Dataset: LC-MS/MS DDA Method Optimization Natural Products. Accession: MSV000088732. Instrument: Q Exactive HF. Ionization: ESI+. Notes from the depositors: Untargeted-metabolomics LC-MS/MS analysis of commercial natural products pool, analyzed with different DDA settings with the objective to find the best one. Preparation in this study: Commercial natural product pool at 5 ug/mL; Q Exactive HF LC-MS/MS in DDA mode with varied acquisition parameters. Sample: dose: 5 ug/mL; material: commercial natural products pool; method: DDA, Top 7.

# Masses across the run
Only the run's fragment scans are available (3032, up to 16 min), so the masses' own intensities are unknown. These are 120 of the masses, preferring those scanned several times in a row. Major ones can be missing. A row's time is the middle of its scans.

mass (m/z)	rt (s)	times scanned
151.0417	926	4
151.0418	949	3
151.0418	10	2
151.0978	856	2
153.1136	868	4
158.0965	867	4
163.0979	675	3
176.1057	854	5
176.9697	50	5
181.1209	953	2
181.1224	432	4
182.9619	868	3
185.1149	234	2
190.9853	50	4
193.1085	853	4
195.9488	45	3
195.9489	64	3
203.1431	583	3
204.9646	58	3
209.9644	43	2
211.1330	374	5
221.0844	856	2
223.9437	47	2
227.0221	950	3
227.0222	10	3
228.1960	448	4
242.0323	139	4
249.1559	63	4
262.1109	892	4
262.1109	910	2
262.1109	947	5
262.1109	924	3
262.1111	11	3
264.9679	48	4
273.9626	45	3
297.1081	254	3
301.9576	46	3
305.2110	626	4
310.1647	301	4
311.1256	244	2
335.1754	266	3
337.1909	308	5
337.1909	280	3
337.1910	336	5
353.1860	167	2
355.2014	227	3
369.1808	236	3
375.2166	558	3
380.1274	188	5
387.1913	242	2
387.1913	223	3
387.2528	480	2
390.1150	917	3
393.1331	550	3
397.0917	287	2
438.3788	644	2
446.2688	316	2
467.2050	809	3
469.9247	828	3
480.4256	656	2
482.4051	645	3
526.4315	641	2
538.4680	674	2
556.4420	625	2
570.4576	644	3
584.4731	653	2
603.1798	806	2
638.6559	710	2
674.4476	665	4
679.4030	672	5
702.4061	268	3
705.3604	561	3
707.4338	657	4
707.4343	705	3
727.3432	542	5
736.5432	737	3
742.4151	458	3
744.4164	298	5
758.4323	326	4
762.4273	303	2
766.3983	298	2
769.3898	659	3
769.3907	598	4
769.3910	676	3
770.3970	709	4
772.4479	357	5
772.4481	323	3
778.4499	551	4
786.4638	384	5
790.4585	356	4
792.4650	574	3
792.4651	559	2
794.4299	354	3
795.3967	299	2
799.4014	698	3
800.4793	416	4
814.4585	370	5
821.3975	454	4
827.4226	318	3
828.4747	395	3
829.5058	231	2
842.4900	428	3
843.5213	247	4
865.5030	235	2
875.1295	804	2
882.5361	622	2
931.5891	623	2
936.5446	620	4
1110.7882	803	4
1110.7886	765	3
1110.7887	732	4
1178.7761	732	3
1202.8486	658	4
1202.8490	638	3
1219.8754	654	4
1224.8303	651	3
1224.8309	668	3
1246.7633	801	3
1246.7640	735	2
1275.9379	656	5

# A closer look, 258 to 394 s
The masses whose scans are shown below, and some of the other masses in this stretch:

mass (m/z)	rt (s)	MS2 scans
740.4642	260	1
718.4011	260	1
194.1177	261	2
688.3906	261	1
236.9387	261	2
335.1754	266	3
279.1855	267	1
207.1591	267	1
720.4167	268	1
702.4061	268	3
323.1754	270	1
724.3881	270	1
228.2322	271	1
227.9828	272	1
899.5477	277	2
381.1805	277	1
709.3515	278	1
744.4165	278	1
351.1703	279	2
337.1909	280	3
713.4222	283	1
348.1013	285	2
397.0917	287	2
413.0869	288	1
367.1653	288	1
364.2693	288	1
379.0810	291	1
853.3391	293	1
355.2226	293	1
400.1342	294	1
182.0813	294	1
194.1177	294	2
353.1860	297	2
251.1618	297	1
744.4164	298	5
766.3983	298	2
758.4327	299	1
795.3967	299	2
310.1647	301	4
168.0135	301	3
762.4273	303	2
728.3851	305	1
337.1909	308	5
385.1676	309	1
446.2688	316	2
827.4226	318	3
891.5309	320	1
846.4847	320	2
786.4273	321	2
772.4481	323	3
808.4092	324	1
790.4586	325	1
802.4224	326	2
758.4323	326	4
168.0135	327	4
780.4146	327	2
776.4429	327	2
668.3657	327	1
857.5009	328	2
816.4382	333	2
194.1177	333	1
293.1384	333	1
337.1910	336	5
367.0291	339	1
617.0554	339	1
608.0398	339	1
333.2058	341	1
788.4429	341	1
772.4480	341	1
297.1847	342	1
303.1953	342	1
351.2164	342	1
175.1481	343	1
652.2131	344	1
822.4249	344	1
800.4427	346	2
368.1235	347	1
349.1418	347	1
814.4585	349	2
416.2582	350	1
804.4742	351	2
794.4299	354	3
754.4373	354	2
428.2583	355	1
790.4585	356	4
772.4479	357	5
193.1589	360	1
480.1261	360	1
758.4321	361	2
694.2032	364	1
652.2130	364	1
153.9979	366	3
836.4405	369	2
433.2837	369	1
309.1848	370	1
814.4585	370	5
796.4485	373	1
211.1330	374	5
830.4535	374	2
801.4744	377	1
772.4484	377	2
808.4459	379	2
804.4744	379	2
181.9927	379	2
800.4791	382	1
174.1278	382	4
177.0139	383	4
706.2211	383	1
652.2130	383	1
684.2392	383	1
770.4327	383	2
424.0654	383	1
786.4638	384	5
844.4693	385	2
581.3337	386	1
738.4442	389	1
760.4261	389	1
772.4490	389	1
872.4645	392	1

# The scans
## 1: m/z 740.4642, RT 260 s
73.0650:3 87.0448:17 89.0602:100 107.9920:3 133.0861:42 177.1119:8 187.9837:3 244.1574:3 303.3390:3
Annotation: Likely HO-PEG16-OH, OCCOCCOCCOCCOCCOCCOCCOCCOCCOCCOCCOCCOCCOCCOCCOCCO (C32H66O17, [M+NH4]+). (p = 0.83).
Structure candidates for C32H66O17 [M+NH4]+, most likely first:
HO-PEG16-OH, OCCOCCOCCOCCOCCOCCOCCOCCOCCOCCOCCOCCOCCOCCOCCOCCO (0.83)
not listed (0.17)
Peak formulas, by exact mass:
87.0448 C4H7O2+
89.0602 C4H9O2+ (piece *CCOCCO)
133.0861 C6H13O3+ (piece *CCOCCOCCO)
177.1119 C8H17O4+ (piece *CCOCCOCCOCCO)

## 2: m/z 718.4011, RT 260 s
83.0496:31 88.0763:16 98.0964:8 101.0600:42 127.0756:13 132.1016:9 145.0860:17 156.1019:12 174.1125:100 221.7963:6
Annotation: Tentatively COC1C(O)CC(=O)OC(C)C(O)C=CC=CC(O)C(C)CC(CC=O)C1OC1OC(C)C(OC2CC(C)(O)C(O)C(C)O2)C(N(C)C)C1O or a related isomer (C35H59NO14, [M+H]+). (p = 0.53).
Structure candidates for C35H59NO14 [M+H]+, most likely first:
COC1C(O)CC(=O)OC(C)C(O)C=CC=CC(O)C(C)CC(CC=O)C1OC1OC(C)C(OC2CC(C)(O)C(O)C(C)O2)C(N(C)C)C1O (0.35)
not listed (0.65)
Peak formulas, by exact mass:
83.0496 C5H7O+
88.0763 C4H10NO+
98.0964 C6H12N+
101.0600 C5H9O2+
127.0756 C7H11O2+
132.1016 C6H14NO2+
145.0860 C7H13O3+
156.1019 C8H14NO2+
174.1125 C8H16NO3+

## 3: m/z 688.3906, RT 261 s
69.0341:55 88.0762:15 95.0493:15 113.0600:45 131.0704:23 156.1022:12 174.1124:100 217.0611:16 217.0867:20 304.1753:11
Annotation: C34H58NO13+; most likely C34H57NO13 as [M+H]+. No structure assigned. (p = 0.73).
Peak formulas, by exact mass:
69.0341 C4H5O+
88.0762 C4H10NO+
95.0493 C6H7O+
113.0600 C6H9O2+
131.0704 C6H11O3+
156.1022 C8H14NO2+
174.1124 C8H16NO3+
217.0867 C13H13O3+
304.1753 C14H26NO6+

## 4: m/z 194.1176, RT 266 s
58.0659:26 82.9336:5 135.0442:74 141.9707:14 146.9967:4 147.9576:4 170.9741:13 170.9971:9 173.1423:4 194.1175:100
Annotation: C11H16NO2+; most likely C11H15NO2 as [M+H]+. No structure assigned. A better scan would help confirm this. (p = 0.76).
Peak formulas, by exact mass:
58.0659 C3H8N+
135.0442 C8H7O2+ (loss of C3H9N)
194.1175 C11H16NO2+ (precursor)

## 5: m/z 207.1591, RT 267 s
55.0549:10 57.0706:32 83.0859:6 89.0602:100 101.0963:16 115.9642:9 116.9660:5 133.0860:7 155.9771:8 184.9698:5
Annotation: Likely Triethylene glycol monobutyl ether, CCCCOCCOCCOCCO (C10H22O4, [M+H]+). (p = 0.88).
Structure candidates for C10H22O4 [M+H]+, most likely first:
Triethylene glycol monobutyl ether, CCCCOCCOCCOCCO (0.88)
not listed (0.12)
Peak formulas, by exact mass:
55.0549 C4H7+
57.0706 C4H9+ (piece *CCCC)
83.0859 C6H11+
89.0602 C4H9O2+ (piece *CCOCCO)
101.0963 C6H13O+ (piece *CCOCCCC)
133.0860 C6H13O3+ (piece *CCOCCOCCO)

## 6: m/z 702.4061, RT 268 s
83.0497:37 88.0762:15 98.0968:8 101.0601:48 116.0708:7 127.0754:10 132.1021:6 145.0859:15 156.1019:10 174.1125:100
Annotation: Likely Turimycin, COC1C(O)CC(=O)OC(C)CC=CC=CC(O)C(C)CC(CC=O)C1OC1OC(C)C(OC2CC(C)(O)C(O)C(C)O2)C(N(C)C)C1O (C35H59NO13, [M+H]+). (p = 0.78). Likely class: Organooxygen compounds.
Structure candidates for C35H59NO13 [M+H]+, most likely first:
Turimycin, COC1C(O)CC(=O)OC(C)CC=CC=CC(O)C(C)CC(CC=O)C1OC1OC(C)C(OC2CC(C)(O)C(O)C(C)O2)C(N(C)C)C1O (0.78)
not listed (0.22)
Peak formulas, by exact mass:
83.0497 C5H7O+
88.0762 C4H10NO+
98.0968 C6H12N+
101.0601 C5H9O2+
116.0708 C5H10NO2+
127.0754 C7H11O2+
132.1021 C6H14NO2+
145.0859 C7H13O3+ (piece *C1CC(C)(O)C(O)C(C)O1)
156.1019 C8H14NO2+
174.1125 C8H16NO3+

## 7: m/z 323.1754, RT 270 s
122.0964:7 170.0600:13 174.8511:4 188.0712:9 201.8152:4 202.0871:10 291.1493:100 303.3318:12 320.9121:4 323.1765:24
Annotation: Likely Akuammicine, CC=C1CN2CCC34C(=C(C(=O)OC)C1CC23)Nc1ccccc14 (C20H22N2O2, [M+H]+). (p = 0.74).
Structure candidates for C20H22N2O2 [M+H]+, most likely first:
Akuammicine, CC=C1CN2CCC34C(=C(C(=O)OC)C1CC23)Nc1ccccc14 (0.74)
CC=C1C2CCN3CCC4(C(=C2C(=O)OC)Nc2ccccc24)C13 (0.04)
CC=C1CN2CCC34CC2C1C(C(=O)OC)=C3Nc1ccccc14 (0.03)
C=CC1CC2CC(C(=O)OC)=C3Nc4ccccc4C34CCN1C24 (in silico) (0.03)
not listed (0.16)
Peak formulas, by exact mass:
122.0964 C8H12N+
170.0600 C11H8NO+
188.0712 C11H10NO2+
202.0871 C12H12NO2+
291.1493 C19H19N2O+ (loss of CH4O)
323.1765 C20H23N2O2+ (precursor)

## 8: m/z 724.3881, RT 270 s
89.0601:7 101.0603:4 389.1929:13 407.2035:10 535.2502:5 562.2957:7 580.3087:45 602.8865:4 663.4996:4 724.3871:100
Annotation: Appears at about the same time as scan 6, and the two masses fit one molecule, C35H59NO13, as [M+H]+ there and [M+Na]+ here. Tentatively Turimycin, COC1C(O)CC(=O)OC(C)CC=CC=CC(O)C(C)CC(CC=O)C1OC1OC(C)C(OC2CC(C)(O)C(O)C(C)O2)C(N(C)C)C1O (C35H59NO13, [M+Na]+). (p = 0.59). Likely class: Organooxygen compounds.
Structure candidates for C35H59NO13 [M+Na]+, most likely first:
Turimycin, COC1C(O)CC(=O)OC(C)CC=CC=CC(O)C(C)CC(CC=O)C1OC1OC(C)C(OC2CC(C)(O)C(O)C(C)O2)C(N(C)C)C1O (0.59)
not listed (0.41)
Peak formulas, by exact mass:
89.0601 C4H9O2+
101.0603 C5H9O2+
389.1929 C20H30NaO6+
407.2035 C20H32NaO7+
580.3087 C28H47NNaO10+
724.3871 C35H59NNaO13+ (precursor)

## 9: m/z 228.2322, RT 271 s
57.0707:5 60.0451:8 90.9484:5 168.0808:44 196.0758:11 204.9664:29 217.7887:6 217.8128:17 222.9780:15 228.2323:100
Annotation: Tentative composition C14H30NO+. Some main peaks are unassigned, so the spectrum may be mixed.

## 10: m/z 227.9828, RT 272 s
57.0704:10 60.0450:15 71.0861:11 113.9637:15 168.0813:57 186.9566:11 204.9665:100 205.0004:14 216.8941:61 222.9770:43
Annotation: Likely inorganic or metal-containing ion. (p = 0.80)

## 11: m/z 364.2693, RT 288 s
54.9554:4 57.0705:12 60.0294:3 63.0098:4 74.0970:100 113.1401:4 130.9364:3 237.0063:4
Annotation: Tentative composition C18H38NO6+. (p = 0.71).
Peak formulas, by exact mass:
57.0705 C4H9+
74.0970 C4H12N+

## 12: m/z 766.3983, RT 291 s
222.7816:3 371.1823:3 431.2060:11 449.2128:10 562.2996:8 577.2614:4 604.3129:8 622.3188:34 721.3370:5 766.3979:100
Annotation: Tentatively COC1C(OC(C)=O)CC(=O)OC(C)CC=CC=CC(O)C(C)CC(CC=O)C1OC1OC(C)C(OC2CC(C)(O)C(O)C(C)O2)C(N(C)C)C1O or a related isomer (C37H61NO14, [M+Na]+). (p = 0.53).
Structure candidates for C37H61NO14 [M+Na]+, most likely first:
COC1C(OC(C)=O)CC(=O)OC(C)CC=CC=CC(O)C(C)CC(CC=O)C1OC1OC(C)C(OC2CC(C)(O)C(O)C(C)O2)C(N(C)C)C1O (0.43)
COC1C(O)CC(=O)OC(C)CC=CC=CC(OC(C)=O)C(C)CC(CC=O)C1OC1OC(C)C(OC2CC(C)(O)C(O)C(C)O2)C(N(C)C)C1O (0.16)
COC1C(OC(C)=O)CC(=O)OC(C)CC=CC=CC(O)C(C)CC(C(C)=O)C1OC1OC(C)C(OC2CC(C)(O)C(O)C(C)O2)C(N(C)C)C1O (0.03)
not listed (0.38)
Peak formulas, by exact mass:
371.1823 C20H28NaO5+
431.2060 C24H31O7+
562.2996 C28H45NNaO9+
577.2614 C28H42NaO11+
622.3188 C30H49NNaO11+
766.3979 C37H61NNaO14+ (precursor)

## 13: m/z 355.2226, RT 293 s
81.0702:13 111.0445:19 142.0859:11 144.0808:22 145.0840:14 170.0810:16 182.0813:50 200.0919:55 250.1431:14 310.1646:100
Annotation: Losses from the precursor: C2H7N to 310.1646. Fragments with one fitting formula: 170.0810 C8H12NO3+, 144.0808 C10H10N+, 111.0445 C6H7O2+, 81.0702 C6H9+. Candidate ion formulas, none certain: C18H31N2O5+, score 0.49.

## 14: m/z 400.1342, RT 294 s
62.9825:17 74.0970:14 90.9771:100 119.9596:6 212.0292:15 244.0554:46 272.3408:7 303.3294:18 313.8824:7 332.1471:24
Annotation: Candidate ion formulas, none certain: C18H27NO5PS+, score 0.27.

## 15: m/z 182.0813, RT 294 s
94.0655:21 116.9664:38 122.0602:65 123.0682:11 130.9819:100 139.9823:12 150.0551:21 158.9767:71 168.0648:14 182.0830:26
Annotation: Ion formula C9H12NO3+; adduct and structure open. A better scan would help confirm this. Some main peaks are unassigned, so the spectrum may be mixed.

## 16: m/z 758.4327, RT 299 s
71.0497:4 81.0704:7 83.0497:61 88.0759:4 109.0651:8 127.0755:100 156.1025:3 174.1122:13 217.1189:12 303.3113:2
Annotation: C38H64NO14+; most likely C38H63NO14 as [M+H]+. No structure assigned. (p = 0.96).
Structure candidates for C38H63NO14 [M+H]+, most likely first:
Leucomycin A7, CCC(=O)OC1C(C)OC(OC2C(C)OC(OC3C(CC=O)CC(C)C(O)C=CC=CCC(C)OC(=O)CC(O)C3OC)C(O)C2N(C)C)CC1(C)O (0.16)
CCC(=O)OC1C=CC=CCC(C)OC(=O)CC(O)C(OC)C(OC2OC(C)C(OC3CC(C)(O)C(O)C(C)O3)C(N(C)C)C2O)C(CC=O)CC1C (0.03)
not listed (0.81)
Peak formulas, by exact mass:
81.0704 C6H9+
83.0497 C5H7O+
109.0651 C7H9O+
127.0755 C7H11O2+
174.1122 C8H16NO3+

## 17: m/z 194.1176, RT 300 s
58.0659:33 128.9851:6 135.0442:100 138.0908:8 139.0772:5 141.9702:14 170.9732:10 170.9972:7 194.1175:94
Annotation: Tentatively (4-carboxyphenyl)methyl-trimethylazanium, C[N+](C)(C)Cc1ccc(C(=O)O)cc1 (C11H16NO2, [M]+). (p = 0.55).
Structure candidates for C11H16NO2 [M]+, most likely first:
(4-carboxyphenyl)methyl-trimethylazanium, C[N+](C)(C)Cc1ccc(C(=O)O)cc1 (0.55)
(3-carboxyphenyl)methyl-trimethylazanium, C[N+](C)(C)Cc1cccc(C(=O)O)c1 (0.06)
not listed (0.39)
Peak formulas, by exact mass:
58.0659 C3H8N+
135.0442 C8H7O2+ (loss of C3H9N)
138.0908 C8H12NO+ (loss of C3H4O)
194.1175 C11H16NO2+ (precursor)

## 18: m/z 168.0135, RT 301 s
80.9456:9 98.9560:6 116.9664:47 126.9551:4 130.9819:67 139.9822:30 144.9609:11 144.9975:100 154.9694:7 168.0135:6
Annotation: Likely inorganic or metal-containing ion. (p = 0.80)

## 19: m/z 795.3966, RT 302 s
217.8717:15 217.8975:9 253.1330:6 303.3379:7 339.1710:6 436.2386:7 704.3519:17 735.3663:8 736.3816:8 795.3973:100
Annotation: Tentative composition C45H55N4O9+. A better scan would help confirm this.

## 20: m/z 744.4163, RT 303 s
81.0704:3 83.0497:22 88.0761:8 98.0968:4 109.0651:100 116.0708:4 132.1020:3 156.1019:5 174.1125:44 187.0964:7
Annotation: This mass peaks at the same time as that of scan 12, and the two masses fit one molecule, C37H61NO14, as [M+Na]+ there and [M+H]+ here. From this scan alone: Tentatively Leucomycin A9, COC1C(O)CC(=O)OC(C)CC=CC=CC(O)C(C)CC(CC=O)C1OC1OC(C)C(OC2CC(C)(O)C(OC(C)=O)C(C)O2)C(N(C)C)C1O (C37H61NO14, [M+H]+). (p = 0.69).
Structure candidates for C37H61NO14 [M+H]+, most likely first:
Leucomycin A9, COC1C(O)CC(=O)OC(C)CC=CC=CC(O)C(C)CC(CC=O)C1OC1OC(C)C(OC2CC(C)(O)C(OC(C)=O)C(C)O2)C(N(C)C)C1O (0.69)
COC1C(OC(C)=O)CC(=O)OC(C)CC=CC=CC(O)C(C)CC(CC=O)C1OC1OC(C)C(OC2CC(C)(O)C(O)C(C)O2)C(N(C)C)C1O (0.04)
not listed (0.27)
Peak formulas, by exact mass:
83.0497 C5H7O+
88.0761 C4H10NO+
109.0651 C7H9O+
156.1019 C8H14NO2+
174.1125 C8H16NO3+
187.0964 C9H15O4+

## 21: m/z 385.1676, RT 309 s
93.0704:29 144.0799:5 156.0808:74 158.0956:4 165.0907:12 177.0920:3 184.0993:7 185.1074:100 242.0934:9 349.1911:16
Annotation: Tentative composition C22H26ClN2O2+. (p = 0.50).
Peak formulas, by exact mass:
93.0704 C7H9+
156.0808 C11H10N+
165.0907 C10H13O2+
185.1074 C12H13N2+
349.1911 C22H25N2O2+ (loss of HCl)

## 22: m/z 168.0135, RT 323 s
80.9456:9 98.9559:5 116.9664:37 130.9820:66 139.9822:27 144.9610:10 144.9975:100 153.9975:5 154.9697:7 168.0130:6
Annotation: Likely inorganic or metal-containing ion. (p = 0.80)

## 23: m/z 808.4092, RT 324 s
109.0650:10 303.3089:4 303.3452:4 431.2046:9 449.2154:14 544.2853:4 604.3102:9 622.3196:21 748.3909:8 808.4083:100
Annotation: Tentatively Leucomycin A8, COC1C(OC(C)=O)CC(=O)OC(C)CC=CC=CC(O)C(C)CC(CC=O)C1OC1OC(C)C(OC2CC(C)(O)C(OC(C)=O)C(C)O2)C(N(C)C)C1O or a related isomer (C39H63NO15, [M+Na]+). (p = 0.53).
Structure candidates for C39H63NO15 [M+Na]+, most likely first:
Leucomycin A8, COC1C(OC(C)=O)CC(=O)OC(C)CC=CC=CC(O)C(C)CC(CC=O)C1OC1OC(C)C(OC2CC(C)(O)C(OC(C)=O)C(C)O2)C(N(C)C)C1O (0.25)
COC1C(O)CC(=O)OC(C)CC=CC=CC(OC(C)=O)C(C)CC(CC=O)C1OC1OC(C)C(OC2CC(C)(O)C(OC(C)=O)C(C)O2)C(N(C)C)C1O (0.15)
COC1C(OC(C)=O)CC(=O)OC(C)CC=CC=CC(O)C(C)CC(CC=O)C1OC1OC(C)C(OC2CC(C)(OC(C)=O)C(O)C(C)O2)C(N(C)C)C1O (0.12)
not listed (0.48)
Peak formulas, by exact mass:
109.0650 C7H9O+
431.2046 C22H32NaO7+
449.2154 C22H34NaO8+
604.3102 C30H47NNaO10+
622.3196 C30H49NNaO11+
808.4083 C39H63NNaO15+ (precursor)

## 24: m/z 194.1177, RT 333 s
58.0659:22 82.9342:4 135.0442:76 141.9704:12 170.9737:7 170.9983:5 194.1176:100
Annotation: Tentatively (4-carboxyphenyl)methyl-trimethylazanium, C[N+](C)(C)Cc1ccc(C(=O)O)cc1 (C11H16NO2, [M]+). (p = 0.56).
Structure candidates for C11H16NO2 [M]+, most likely first:
(4-carboxyphenyl)methyl-trimethylazanium, C[N+](C)(C)Cc1ccc(C(=O)O)cc1 (0.56)
(3-carboxyphenyl)methyl-trimethylazanium, C[N+](C)(C)Cc1cccc(C(=O)O)c1 (0.06)
not listed (0.38)
Peak formulas, by exact mass:
58.0659 C3H8N+
135.0442 C8H7O2+ (loss of C3H9N)
194.1176 C11H16NO2+ (precursor)

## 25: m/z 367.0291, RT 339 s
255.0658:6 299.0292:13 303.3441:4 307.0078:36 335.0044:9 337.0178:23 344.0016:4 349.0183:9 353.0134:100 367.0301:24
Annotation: Losses from the precursor: CH2O to 337.0178, C2H4O2 to 307.0078. Candidate ion formulas, none certain: C21H13Cl2O2+, score 0.10; C15H16BrN2O4+, score 0.09.

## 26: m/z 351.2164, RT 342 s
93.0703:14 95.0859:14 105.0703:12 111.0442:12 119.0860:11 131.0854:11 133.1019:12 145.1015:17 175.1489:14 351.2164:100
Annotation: Tentatively Andrographolide, C=C1CCC2C(C)(CO)C(O)CCC2(C)C1CC=C1C(=O)OCC1O (C20H30O5, [M+H]+). (p = 0.52).
Structure candidates for C20H30O5 [M+H]+, most likely first:
Andrographolide, C=C1CCC2C(C)(CO)C(O)CCC2(C)C1CC=C1C(=O)OCC1O (0.52)
CC12CCC3C(C)(CO)C(O)CCC3(C)C1CC(C1=CCOC1=O)O2 (0.11)
C=C1CCC2C(C(C)CC(O)C2(C)CO)C1CC=C1C(=O)OCC1O (0.06)
C=C1CCC2C(C)(CO)C(O)CCC2(C)C1CC(O)C1=CCOC1=O (0.03)
not listed (0.28)
Peak formulas, by exact mass:
93.0703 C7H9+
95.0859 C7H11+
105.0703 C8H9+
111.0442 C6H7O2+
119.0860 C9H11+
131.0854 C10H11+
133.1019 C10H13+
145.1015 C11H13+
175.1489 C13H19+
351.2164 C20H31O5+ (precursor)

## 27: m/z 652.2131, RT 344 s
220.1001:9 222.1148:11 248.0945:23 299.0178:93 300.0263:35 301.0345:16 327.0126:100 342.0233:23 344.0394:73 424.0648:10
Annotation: C32H39BrN5O5+; most likely C32H38BrN5O5 as [M+H]+. No structure assigned. (p = 0.77).
Structure candidates for C32H38BrN5O5 [M+H]+, most likely first:
CC(C)CC1C(=O)N2CCCC2C2(O)OC(NC(=O)C3=CN(C)C4Cc5c(Br)[nH]c6cccc(c56)C4=C3)(C(C)C)C(=O)N12 (in silico) (0.07)
CCC(C)C1C(=O)N2CCCC2C2(O)OC(NC(=O)C3=CN(C)C4Cc5c(Br)[nH]c6cccc(c56)C4=C3)(C(C)C)C(=O)N12 (in silico) (0.03)
not listed (0.90)
Peak formulas, by exact mass:
222.1148 C15H14N2+•
248.0945 C16H12N2O+•
299.0178 C15H12BrN2+
300.0263 C15H13BrN2+•
301.0345 C15H14BrN2+
327.0126 C16H12BrN2O+
342.0233 C16H13BrN3O+
344.0394 C16H15BrN3O+
424.0648 C21H19BrN3O2+

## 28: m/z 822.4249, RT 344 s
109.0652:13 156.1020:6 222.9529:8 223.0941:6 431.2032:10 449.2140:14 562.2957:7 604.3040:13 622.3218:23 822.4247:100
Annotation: C40H65NNaO15+; most likely C40H65NO15 as [M+Na]+. No structure assigned. (p = 0.74).
Structure candidates for C40H65NO15 [M+Na]+, most likely first:
Leucomycin A6, CCC(=O)OC1C(C)OC(OC2C(C)OC(OC3C(CC=O)CC(C)C(O)C=CC=CCC(C)OC(=O)CC(OC(C)=O)C3OC)C(O)C2N(C)C)CC1(C)O (0.10)
not listed (0.90)
Peak formulas, by exact mass:
109.0652 C7H9O+
156.1020 C8H14NO2+
223.0941 C10H16NaO4+
822.4247 C40H65NNaO15+ (precursor)

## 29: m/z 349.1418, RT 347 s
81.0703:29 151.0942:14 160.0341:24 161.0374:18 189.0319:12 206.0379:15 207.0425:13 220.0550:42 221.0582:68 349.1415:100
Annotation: Fragments with one fitting formula: 81.0703 C6H9+.

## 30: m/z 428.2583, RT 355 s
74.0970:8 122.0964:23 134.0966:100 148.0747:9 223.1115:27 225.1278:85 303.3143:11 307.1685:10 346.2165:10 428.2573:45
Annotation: Tentative composition C29H34NO2+. (p = 0.82).
Peak formulas, by exact mass:
74.0970 C4H12N+
122.0964 C8H12N+
134.0966 C9H12N+
223.1115 C16H15O+
225.1278 C16H17O+
346.2165 C24H28NO+ (loss of C5H6O)
428.2573 C29H34NO2+ (precursor)

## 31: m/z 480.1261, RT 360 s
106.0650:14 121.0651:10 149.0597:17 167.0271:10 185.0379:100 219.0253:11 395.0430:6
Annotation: Fragments with one fitting formula: 121.0651 C8H9O+, 106.0650 C7H8N+.

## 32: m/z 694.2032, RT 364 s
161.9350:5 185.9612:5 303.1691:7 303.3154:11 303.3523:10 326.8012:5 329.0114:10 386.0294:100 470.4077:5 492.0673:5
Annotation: Tentative composition C32H40BrN5NaO6+. The selected precursor is its M+2 isotope peak. (p = 0.57)

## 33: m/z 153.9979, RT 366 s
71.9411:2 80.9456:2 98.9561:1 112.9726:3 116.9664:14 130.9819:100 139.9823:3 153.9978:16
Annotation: Likely inorganic or metal-containing ion. (p = 0.80)

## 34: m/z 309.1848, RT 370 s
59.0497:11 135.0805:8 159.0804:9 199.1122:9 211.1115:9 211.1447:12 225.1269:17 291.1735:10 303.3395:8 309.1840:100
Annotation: Tentatively Gestrinone, C#CC1(O)CCC2C3CCC4=CC(=O)CCC4=C3C=CC21CC (C21H24O2, [M+H]+). (p = 0.67).
Structure candidates for C21H24O2 [M+H]+, most likely first:
Gestrinone, C#CC1(O)CCC2C3CCC4=CC(=O)CCC4=C3C=CC21CC (0.67)
C#CC1(O)C(C)CC2C3CCC4=CC(=O)CCC4=C3C=CC21C (0.06)
not listed (0.27)
Peak formulas, by exact mass:
59.0497 C3H7O+
135.0805 C9H11O+
159.0804 C11H11O+
199.1122 C14H15O+
211.1115 C15H15O+ (loss of C6H10O)
225.1269 C16H17O+ (loss of C5H8O)
309.1840 C21H25O2+ (precursor)

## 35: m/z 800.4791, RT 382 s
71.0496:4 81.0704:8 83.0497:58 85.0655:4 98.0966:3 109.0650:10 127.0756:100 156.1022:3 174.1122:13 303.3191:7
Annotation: C41H70NO14+; most likely C41H69NO14 as [M+H]+. No structure assigned. (p = 0.96).
Structure candidates for C41H69NO14 [M+H]+, most likely first:
Leucomycin A13, CCCCCC(=O)OC1C(C)OC(OC2C(C)OC(OC3C(CC=O)CC(C)C(O)C=CC=CCC(C)OC(=O)CC(O)C3OC)C(O)C2N(C)C)CC1(C)O (0.19)
CCC(=O)OC1CC(=O)OC(C)CC=CC=CC(O)C(C)CC(CC)C(OC2OC(C)C(OC3CC(C)(O)C(OC(=O)CC)C(C)O3)C(N(C)C)C2O)C1OC (0.06)
CCCCCC(=O)OC1(C)CC(OC2C(C)OC(OC3C(CC=O)CC(C)C(O)C=CC=CCC(C)OC(=O)CC(O)C3OC)C(O)C2N(C)C)OC(C)C1O (0.03)
not listed (0.72)
Peak formulas, by exact mass:
81.0704 C6H9+
83.0497 C5H7O+
109.0650 C7H9O+
127.0756 C7H11O2+
174.1122 C8H16NO3+

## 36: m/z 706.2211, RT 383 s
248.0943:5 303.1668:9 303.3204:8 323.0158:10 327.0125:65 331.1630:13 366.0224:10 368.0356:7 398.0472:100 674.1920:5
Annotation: C33H42BrN5NaO6+; most likely C33H42BrN5O6 as [M+Na]+. No structure assigned. Another ion of the same compound would help confirm this. (p = 0.85).
Peak formulas, by exact mass:
303.1668 C12H23N4O5+
323.0158 C15H13BrN2Na+
366.0224 C16H14BrN3NaO+

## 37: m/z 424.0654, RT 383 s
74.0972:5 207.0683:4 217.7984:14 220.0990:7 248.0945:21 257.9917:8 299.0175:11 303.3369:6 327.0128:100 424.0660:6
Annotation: Tentative composition C21H19BrN3O2+. Possibly formed in the source. (p = 0.66).
Peak formulas, by exact mass:
248.0945 C16H12N2O+•
257.9917 C13H9BrN+
299.0175 C15H12BrN2+
327.0128 C16H12BrN2O+ (loss of C5H7NO)
424.0660 C21H19BrN3O2+ (precursor)

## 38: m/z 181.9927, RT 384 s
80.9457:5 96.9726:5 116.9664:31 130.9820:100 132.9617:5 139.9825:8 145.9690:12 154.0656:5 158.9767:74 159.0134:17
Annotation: Likely inorganic or metal-containing ion. (p = 0.80)

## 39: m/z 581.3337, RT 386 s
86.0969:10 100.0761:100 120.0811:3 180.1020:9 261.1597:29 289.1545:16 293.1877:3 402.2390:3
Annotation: [M+H]+ of C32H44N4O6; probably COC(=O)C(Cc1ccccc1)NC(=O)C(CC(C)C)NC(=O)C(CCc1ccccc1)NC(=O)CN1CCOCC1 or a near isomer. (p = 0.75).
Peak formulas, by exact mass:
86.0969 C5H12N+
100.0761 C5H10NO+
180.1020 C10H14NO2+
261.1597 C15H21N2O2+
289.1545 C16H21N2O3+

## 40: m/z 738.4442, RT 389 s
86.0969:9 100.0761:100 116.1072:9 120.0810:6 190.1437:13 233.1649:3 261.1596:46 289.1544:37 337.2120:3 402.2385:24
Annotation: [M+H]+ of C40H59N5O8; probably CC(C)CC(NC(=O)C(CCc1ccccc1)NC(=O)CN1CCOCC1)C(=O)NC(Cc1ccccc1)C(=O)NC(CC(C)C)C(=O)C(C)(O)CO or a near isomer. (p = 0.74).
Peak formulas, by exact mass:
86.0969 C5H12N+
100.0761 C5H10NO+
116.1072 C6H14NO+
120.0810 C8H10N+
190.1437 C9H20NO3+
261.1596 C15H21N2O2+
289.1544 C16H21N2O3+
402.2385 C22H32N3O4+

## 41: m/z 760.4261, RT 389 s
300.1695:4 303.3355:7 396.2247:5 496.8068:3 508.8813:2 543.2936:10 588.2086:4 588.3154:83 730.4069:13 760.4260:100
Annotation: Appears at about the same time as scan 40, and together they fit one molecule, C40H59N5O8, as [M+H]+ there and [M+Na]+ here. Tentatively CC(C)CC(NC(=O)C(CCc1ccccc1)NC(=O)CN1CCOCC1)C(=O)NC(Cc1ccccc1)C(=O)NC(CC(C)C)C(=O)C(C)(O)CO or a related isomer (C40H59N5O8, [M+Na]+). (p = 0.70).
Peak formulas, by exact mass:
300.1695 C15H23N3NaO2+
396.2247 C18H30N5O5+
588.3154 C31H43N5NaO5+
760.4260 C40H59N5NaO8+ (precursor)

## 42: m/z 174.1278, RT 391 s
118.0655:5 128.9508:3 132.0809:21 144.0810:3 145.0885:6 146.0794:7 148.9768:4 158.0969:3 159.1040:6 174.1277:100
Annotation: Likely 2,2,4-Trimethyl-1,2-dihydroquinoline, CC1=CC(C)(C)Nc2ccccc21 (C12H15N, [M+H]+). (p = 0.89).
Structure candidates for C12H15N [M+H]+, most likely first:
2,2,4-Trimethyl-1,2-dihydroquinoline, CC1=CC(C)(C)Nc2ccccc21 (0.89)
not listed (0.11)
Peak formulas, by exact mass:
118.0655 C8H8N+ (loss of C4H8)
132.0809 C9H10N+ (loss of C3H6)
144.0810 C10H10N+ (loss of C2H6)
145.0885 C10H11N+•
158.0969 C11H12N+ (loss of CH4)
159.1040 C11H13N+•
174.1277 C12H16N+ (precursor)

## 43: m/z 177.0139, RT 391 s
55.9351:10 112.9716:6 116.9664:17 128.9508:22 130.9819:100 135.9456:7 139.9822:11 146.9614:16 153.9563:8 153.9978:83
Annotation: Likely inorganic or metal-containing ion. (p = 0.80)

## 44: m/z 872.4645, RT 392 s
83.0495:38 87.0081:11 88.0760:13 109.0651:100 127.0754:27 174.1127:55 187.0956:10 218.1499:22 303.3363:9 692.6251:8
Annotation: Tentatively CCC(=O)OC1C=CC2OC2CC(C)OC(=O)CC(OC(C)=O)C(OC)C(OC2OC(C)C(OC3CC(C)(O)C(OC(=O)CC)C(C)O3)C(N(C)C)C2O)C(CC=O)CC1C or a related isomer (C43H69NO17, [M+H]+). (p = 0.53). Likely class: Carboxylic acids and derivatives.
Structure candidates for C43H69NO17 [M+H]+, most likely first:
CCC(=O)OC1C=CC2OC2CC(C)OC(=O)CC(OC(C)=O)C(OC)C(OC2OC(C)C(OC3CC(C)(O)C(OC(=O)CC)C(C)O3)C(N(C)C)C2O)C(CC=O)CC1C (0.15)
CCC(=O)OC1C=CC2OC2CC(C)OC(=O)CC(OC(=O)CC)C(OC)C(OC2OC(C)C(OC3CC(C)(O)C(OC(C)=O)C(C)O3)C(N(C)C)C2O)C(CC=O)CC1C (0.10)
not listed (0.75)
Peak formulas, by exact mass:
83.0495 C5H7O+
87.0081 C3H3O3+
88.0760 C4H10NO+
109.0651 C7H9O+
127.0754 C7H11O2+
174.1127 C8H16NO3+

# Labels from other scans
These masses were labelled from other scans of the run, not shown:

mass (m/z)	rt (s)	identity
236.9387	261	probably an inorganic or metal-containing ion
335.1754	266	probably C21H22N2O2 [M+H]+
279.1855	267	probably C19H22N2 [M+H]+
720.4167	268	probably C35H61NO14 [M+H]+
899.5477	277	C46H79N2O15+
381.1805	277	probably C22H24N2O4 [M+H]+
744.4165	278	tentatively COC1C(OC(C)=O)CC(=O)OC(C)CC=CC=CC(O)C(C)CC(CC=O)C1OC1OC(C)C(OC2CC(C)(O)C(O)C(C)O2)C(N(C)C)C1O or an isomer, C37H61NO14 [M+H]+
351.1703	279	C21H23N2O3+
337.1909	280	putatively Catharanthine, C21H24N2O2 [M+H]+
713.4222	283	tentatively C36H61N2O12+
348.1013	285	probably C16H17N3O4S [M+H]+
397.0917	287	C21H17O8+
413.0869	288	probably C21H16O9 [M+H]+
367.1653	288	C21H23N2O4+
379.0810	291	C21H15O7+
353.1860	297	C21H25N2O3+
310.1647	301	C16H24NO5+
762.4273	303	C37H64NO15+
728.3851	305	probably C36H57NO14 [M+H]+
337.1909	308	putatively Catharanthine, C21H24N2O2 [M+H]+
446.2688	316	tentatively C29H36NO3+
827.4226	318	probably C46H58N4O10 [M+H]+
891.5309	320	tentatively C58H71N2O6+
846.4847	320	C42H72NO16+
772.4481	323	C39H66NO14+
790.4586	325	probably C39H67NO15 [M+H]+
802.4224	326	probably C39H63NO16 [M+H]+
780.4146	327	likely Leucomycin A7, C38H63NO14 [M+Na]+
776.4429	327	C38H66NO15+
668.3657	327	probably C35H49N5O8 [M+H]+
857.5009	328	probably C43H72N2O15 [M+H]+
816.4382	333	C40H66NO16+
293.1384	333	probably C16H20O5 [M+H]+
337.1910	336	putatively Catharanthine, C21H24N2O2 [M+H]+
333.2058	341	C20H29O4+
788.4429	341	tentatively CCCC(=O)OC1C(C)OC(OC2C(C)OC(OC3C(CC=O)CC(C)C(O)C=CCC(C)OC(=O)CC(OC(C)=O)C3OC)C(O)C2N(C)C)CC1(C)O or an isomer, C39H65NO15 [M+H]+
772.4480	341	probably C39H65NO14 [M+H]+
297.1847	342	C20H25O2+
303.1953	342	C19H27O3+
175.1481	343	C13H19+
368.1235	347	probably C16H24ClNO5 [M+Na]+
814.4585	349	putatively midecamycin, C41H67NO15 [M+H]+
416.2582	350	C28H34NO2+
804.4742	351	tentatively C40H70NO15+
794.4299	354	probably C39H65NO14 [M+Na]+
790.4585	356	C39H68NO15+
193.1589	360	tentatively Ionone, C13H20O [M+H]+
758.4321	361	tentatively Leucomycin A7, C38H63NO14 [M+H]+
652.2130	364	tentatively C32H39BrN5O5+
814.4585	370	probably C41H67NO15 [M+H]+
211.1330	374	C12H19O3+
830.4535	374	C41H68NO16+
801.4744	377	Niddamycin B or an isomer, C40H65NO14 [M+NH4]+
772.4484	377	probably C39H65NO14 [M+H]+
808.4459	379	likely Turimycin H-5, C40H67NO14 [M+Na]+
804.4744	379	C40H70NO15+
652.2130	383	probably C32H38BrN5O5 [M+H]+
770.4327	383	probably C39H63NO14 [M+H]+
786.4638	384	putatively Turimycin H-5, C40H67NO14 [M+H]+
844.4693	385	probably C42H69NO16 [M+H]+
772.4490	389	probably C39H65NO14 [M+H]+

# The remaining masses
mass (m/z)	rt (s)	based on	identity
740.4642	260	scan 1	likely HO-PEG16-OH, C32H66O17 [M+NH4]+, usually a lab contaminant
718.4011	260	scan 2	tentatively COC1C(O)CC(=O)OC(C)C(O)C=CC=CC(O)C(C)CC(CC=O)C1OC1OC(C)C(OC2CC(C)(O)C(O)C(C)O2)C(N(C)C)C1O or an isomer, C35H59NO14 [M+H]+
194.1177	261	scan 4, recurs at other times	probably C11H15NO2 [M+H]+ (perhaps background, or a peak's tail)
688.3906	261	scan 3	probably C34H57NO13 [M+H]+
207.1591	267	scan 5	likely Triethylene glycol monobutyl ether, C10H22O4 [M+H]+, usually a lab contaminant
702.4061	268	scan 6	likely Turimycin, C35H59NO13 [M+H]+
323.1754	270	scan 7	likely Akuammicine, C20H22N2O2 [M+H]+
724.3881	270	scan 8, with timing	probably [M+Na]+ of the molecule that gives 702.4061 (likely Turimycin)
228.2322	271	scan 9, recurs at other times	tentatively C14H30NO+ (the spectrum may be mixed) (perhaps background, or a peak's tail)
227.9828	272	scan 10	probably an inorganic or metal-containing ion
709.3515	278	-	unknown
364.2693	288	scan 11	tentatively C18H38NO6+
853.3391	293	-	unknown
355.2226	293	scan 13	unknown
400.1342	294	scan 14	unknown
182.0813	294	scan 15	probably C9H12NO3+ (the spectrum may be mixed)
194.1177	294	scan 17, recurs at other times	tentatively (4-carboxyphenyl)methyl-trimethylazanium, C11H16NO2 [M]+, usually a lab contaminant (perhaps background, or a peak's tail)
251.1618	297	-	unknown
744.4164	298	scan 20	tentatively Leucomycin A9, C37H61NO14 [M+H]+
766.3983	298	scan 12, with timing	tentatively COC1C(OC(C)=O)CC(=O)OC(C)CC=CC=CC(O)C(C)CC(CC=O)C1OC1OC(C)C(OC2CC(C)(O)C(O)C(C)O2)C(N(C)C)C1O or an isomer, C37H61NO14 [M+Na]+, though it may just be [M+Na]+ of the molecule that gives 744.4164 (tentatively Leucomycin A9)
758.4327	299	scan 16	probably C38H63NO14 [M+H]+
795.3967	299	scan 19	tentatively C45H55N4O9+
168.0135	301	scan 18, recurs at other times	probably an inorganic or metal-containing ion (perhaps background, or a peak's tail)
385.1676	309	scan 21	tentatively C22H26ClN2O2+
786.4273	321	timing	probably [M+H]+ of the molecule that gives 808.4092 (tentatively Leucomycin A8 or an isomer)
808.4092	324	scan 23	tentatively Leucomycin A8 or an isomer, C39H63NO15 [M+Na]+
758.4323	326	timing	probably [M+H]+ of the molecule that gives 780.4146 (likely Leucomycin A7)
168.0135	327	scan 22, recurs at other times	probably an inorganic or metal-containing ion (perhaps background, or a peak's tail)
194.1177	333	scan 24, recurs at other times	tentatively (4-carboxyphenyl)methyl-trimethylazanium, C11H16NO2 [M]+, usually a lab contaminant (perhaps background, or a peak's tail)
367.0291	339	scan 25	unknown
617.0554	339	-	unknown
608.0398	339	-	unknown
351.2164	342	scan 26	tentatively Andrographolide, C20H30O5 [M+H]+
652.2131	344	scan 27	probably C32H38BrN5O5 [M+H]+
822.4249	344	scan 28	probably C40H65NO15 [M+Na]+
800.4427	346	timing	probably [M+H]+ of the molecule that gives 822.4249 (C40H65NO15)
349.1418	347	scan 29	unknown
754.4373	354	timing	probably [M+H-H2O]+ of the molecule that gives 794.4299 (C39H65NO14)
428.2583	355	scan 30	tentatively C29H34NO2+
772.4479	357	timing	probably [M+H]+ of the molecule that gives 794.4299 (C39H65NO14)
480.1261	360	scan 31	unknown
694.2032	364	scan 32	perhaps an isotope peak of C32H40BrN5NaO6+
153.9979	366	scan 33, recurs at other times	probably an inorganic or metal-containing ion (perhaps background, or a peak's tail)
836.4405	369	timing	probably [M+Na]+ of the molecule that gives 814.4585 (C41H67NO15)
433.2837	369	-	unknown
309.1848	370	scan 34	tentatively Gestrinone, C21H24O2 [M+H]+
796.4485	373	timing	probably [M+H-H2O]+ of the molecule that gives 814.4585 (C41H67NO15)
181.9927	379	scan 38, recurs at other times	probably an inorganic or metal-containing ion (perhaps background, or a peak's tail)
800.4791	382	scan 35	probably C41H69NO14 [M+H]+
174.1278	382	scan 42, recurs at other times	likely 2,2,4-Trimethyl-1,2-dihydroquinoline, C12H15N [M+H]+, usually a lab contaminant (perhaps background, or a peak's tail)
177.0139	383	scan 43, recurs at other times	probably an inorganic or metal-containing ion (perhaps background, or a peak's tail)
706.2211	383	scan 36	probably C33H42BrN5O6 [M+Na]+
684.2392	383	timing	probably [M+H]+ of the molecule that gives 706.2211 (C33H42BrN5O6)
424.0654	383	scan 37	tentatively C21H19BrN3O2+
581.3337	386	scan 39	likely COC(=O)C(Cc1ccccc1)NC(=O)C(CC(C)C)NC(=O)C(CCc1ccccc1)NC(=O)CN1CCOCC1 or an isomer, C32H44N4O6 [M+H]+
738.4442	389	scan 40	likely CC(C)CC(NC(=O)C(CCc1ccccc1)NC(=O)CN1CCOCC1)C(=O)NC(Cc1ccccc1)C(=O)NC(CC(C)C)C(=O)C(C)(O)CO or an isomer, C40H59N5O8 [M+H]+
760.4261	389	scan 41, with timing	probably [M+Na]+ of the molecule that gives 738.4442 (C40H59N5O8)
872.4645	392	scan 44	tentatively CCC(=O)OC1C=CC2OC2CC(C)OC(=O)CC(OC(C)=O)C(OC)C(OC2OC(C)C(OC3CC(C)(O)C(OC(=O)CC)C(C)O3)C(N(C)C)C2O)C(CC=O)CC1C or an isomer, C43H69NO17 [M+H]+

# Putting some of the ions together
- At 268 s, 2 masses probably come from one molecule, likely Turimycin (C35H59NO13): 702.4061 [M+H]+ and 724.3881 [M+Na]+.
- At 324 s, 2 masses probably come from one molecule, tentatively Leucomycin A8 or an isomer (C39H63NO15): 808.4092 [M+Na]+ and 786.4273 [M+H]+.
- At 327 s, 2 masses probably come from one molecule, likely Leucomycin A7 (C38H63NO14): 780.4146 [M+Na]+ and 758.4323 [M+H]+.
- At 344 s, 2 masses probably come from one molecule, C40H65NO15: 822.4249 [M+Na]+ and 800.4427 [M+H]+.
- At 354 s, 3 masses probably come from one molecule, C39H65NO14: 794.4299 [M+Na]+, 772.4479 [M+H]+ and 754.4373 [M+H-H2O]+.
- At 370 s, 3 masses probably come from one molecule, C41H67NO15: 814.4585 [M+H]+, 836.4405 [M+Na]+ and 796.4485 [M+H-H2O]+.
- At 383 s, 2 masses probably come from one molecule, C33H42BrN5O6: 706.2211 [M+Na]+ and 684.2392 [M+H]+.
- At 389 s, 2 masses probably come from one molecule, likely CC(C)CC(NC(=O)C(CCc1ccccc1)NC(=O)CN1CCOCC1)C(=O)NC(Cc1ccccc1)C(=O)NC(CC(C)C)C(=O)C(C)(O)CO or an isomer (C40H59N5O8): 738.4442 [M+H]+ and 760.4261 [M+Na]+.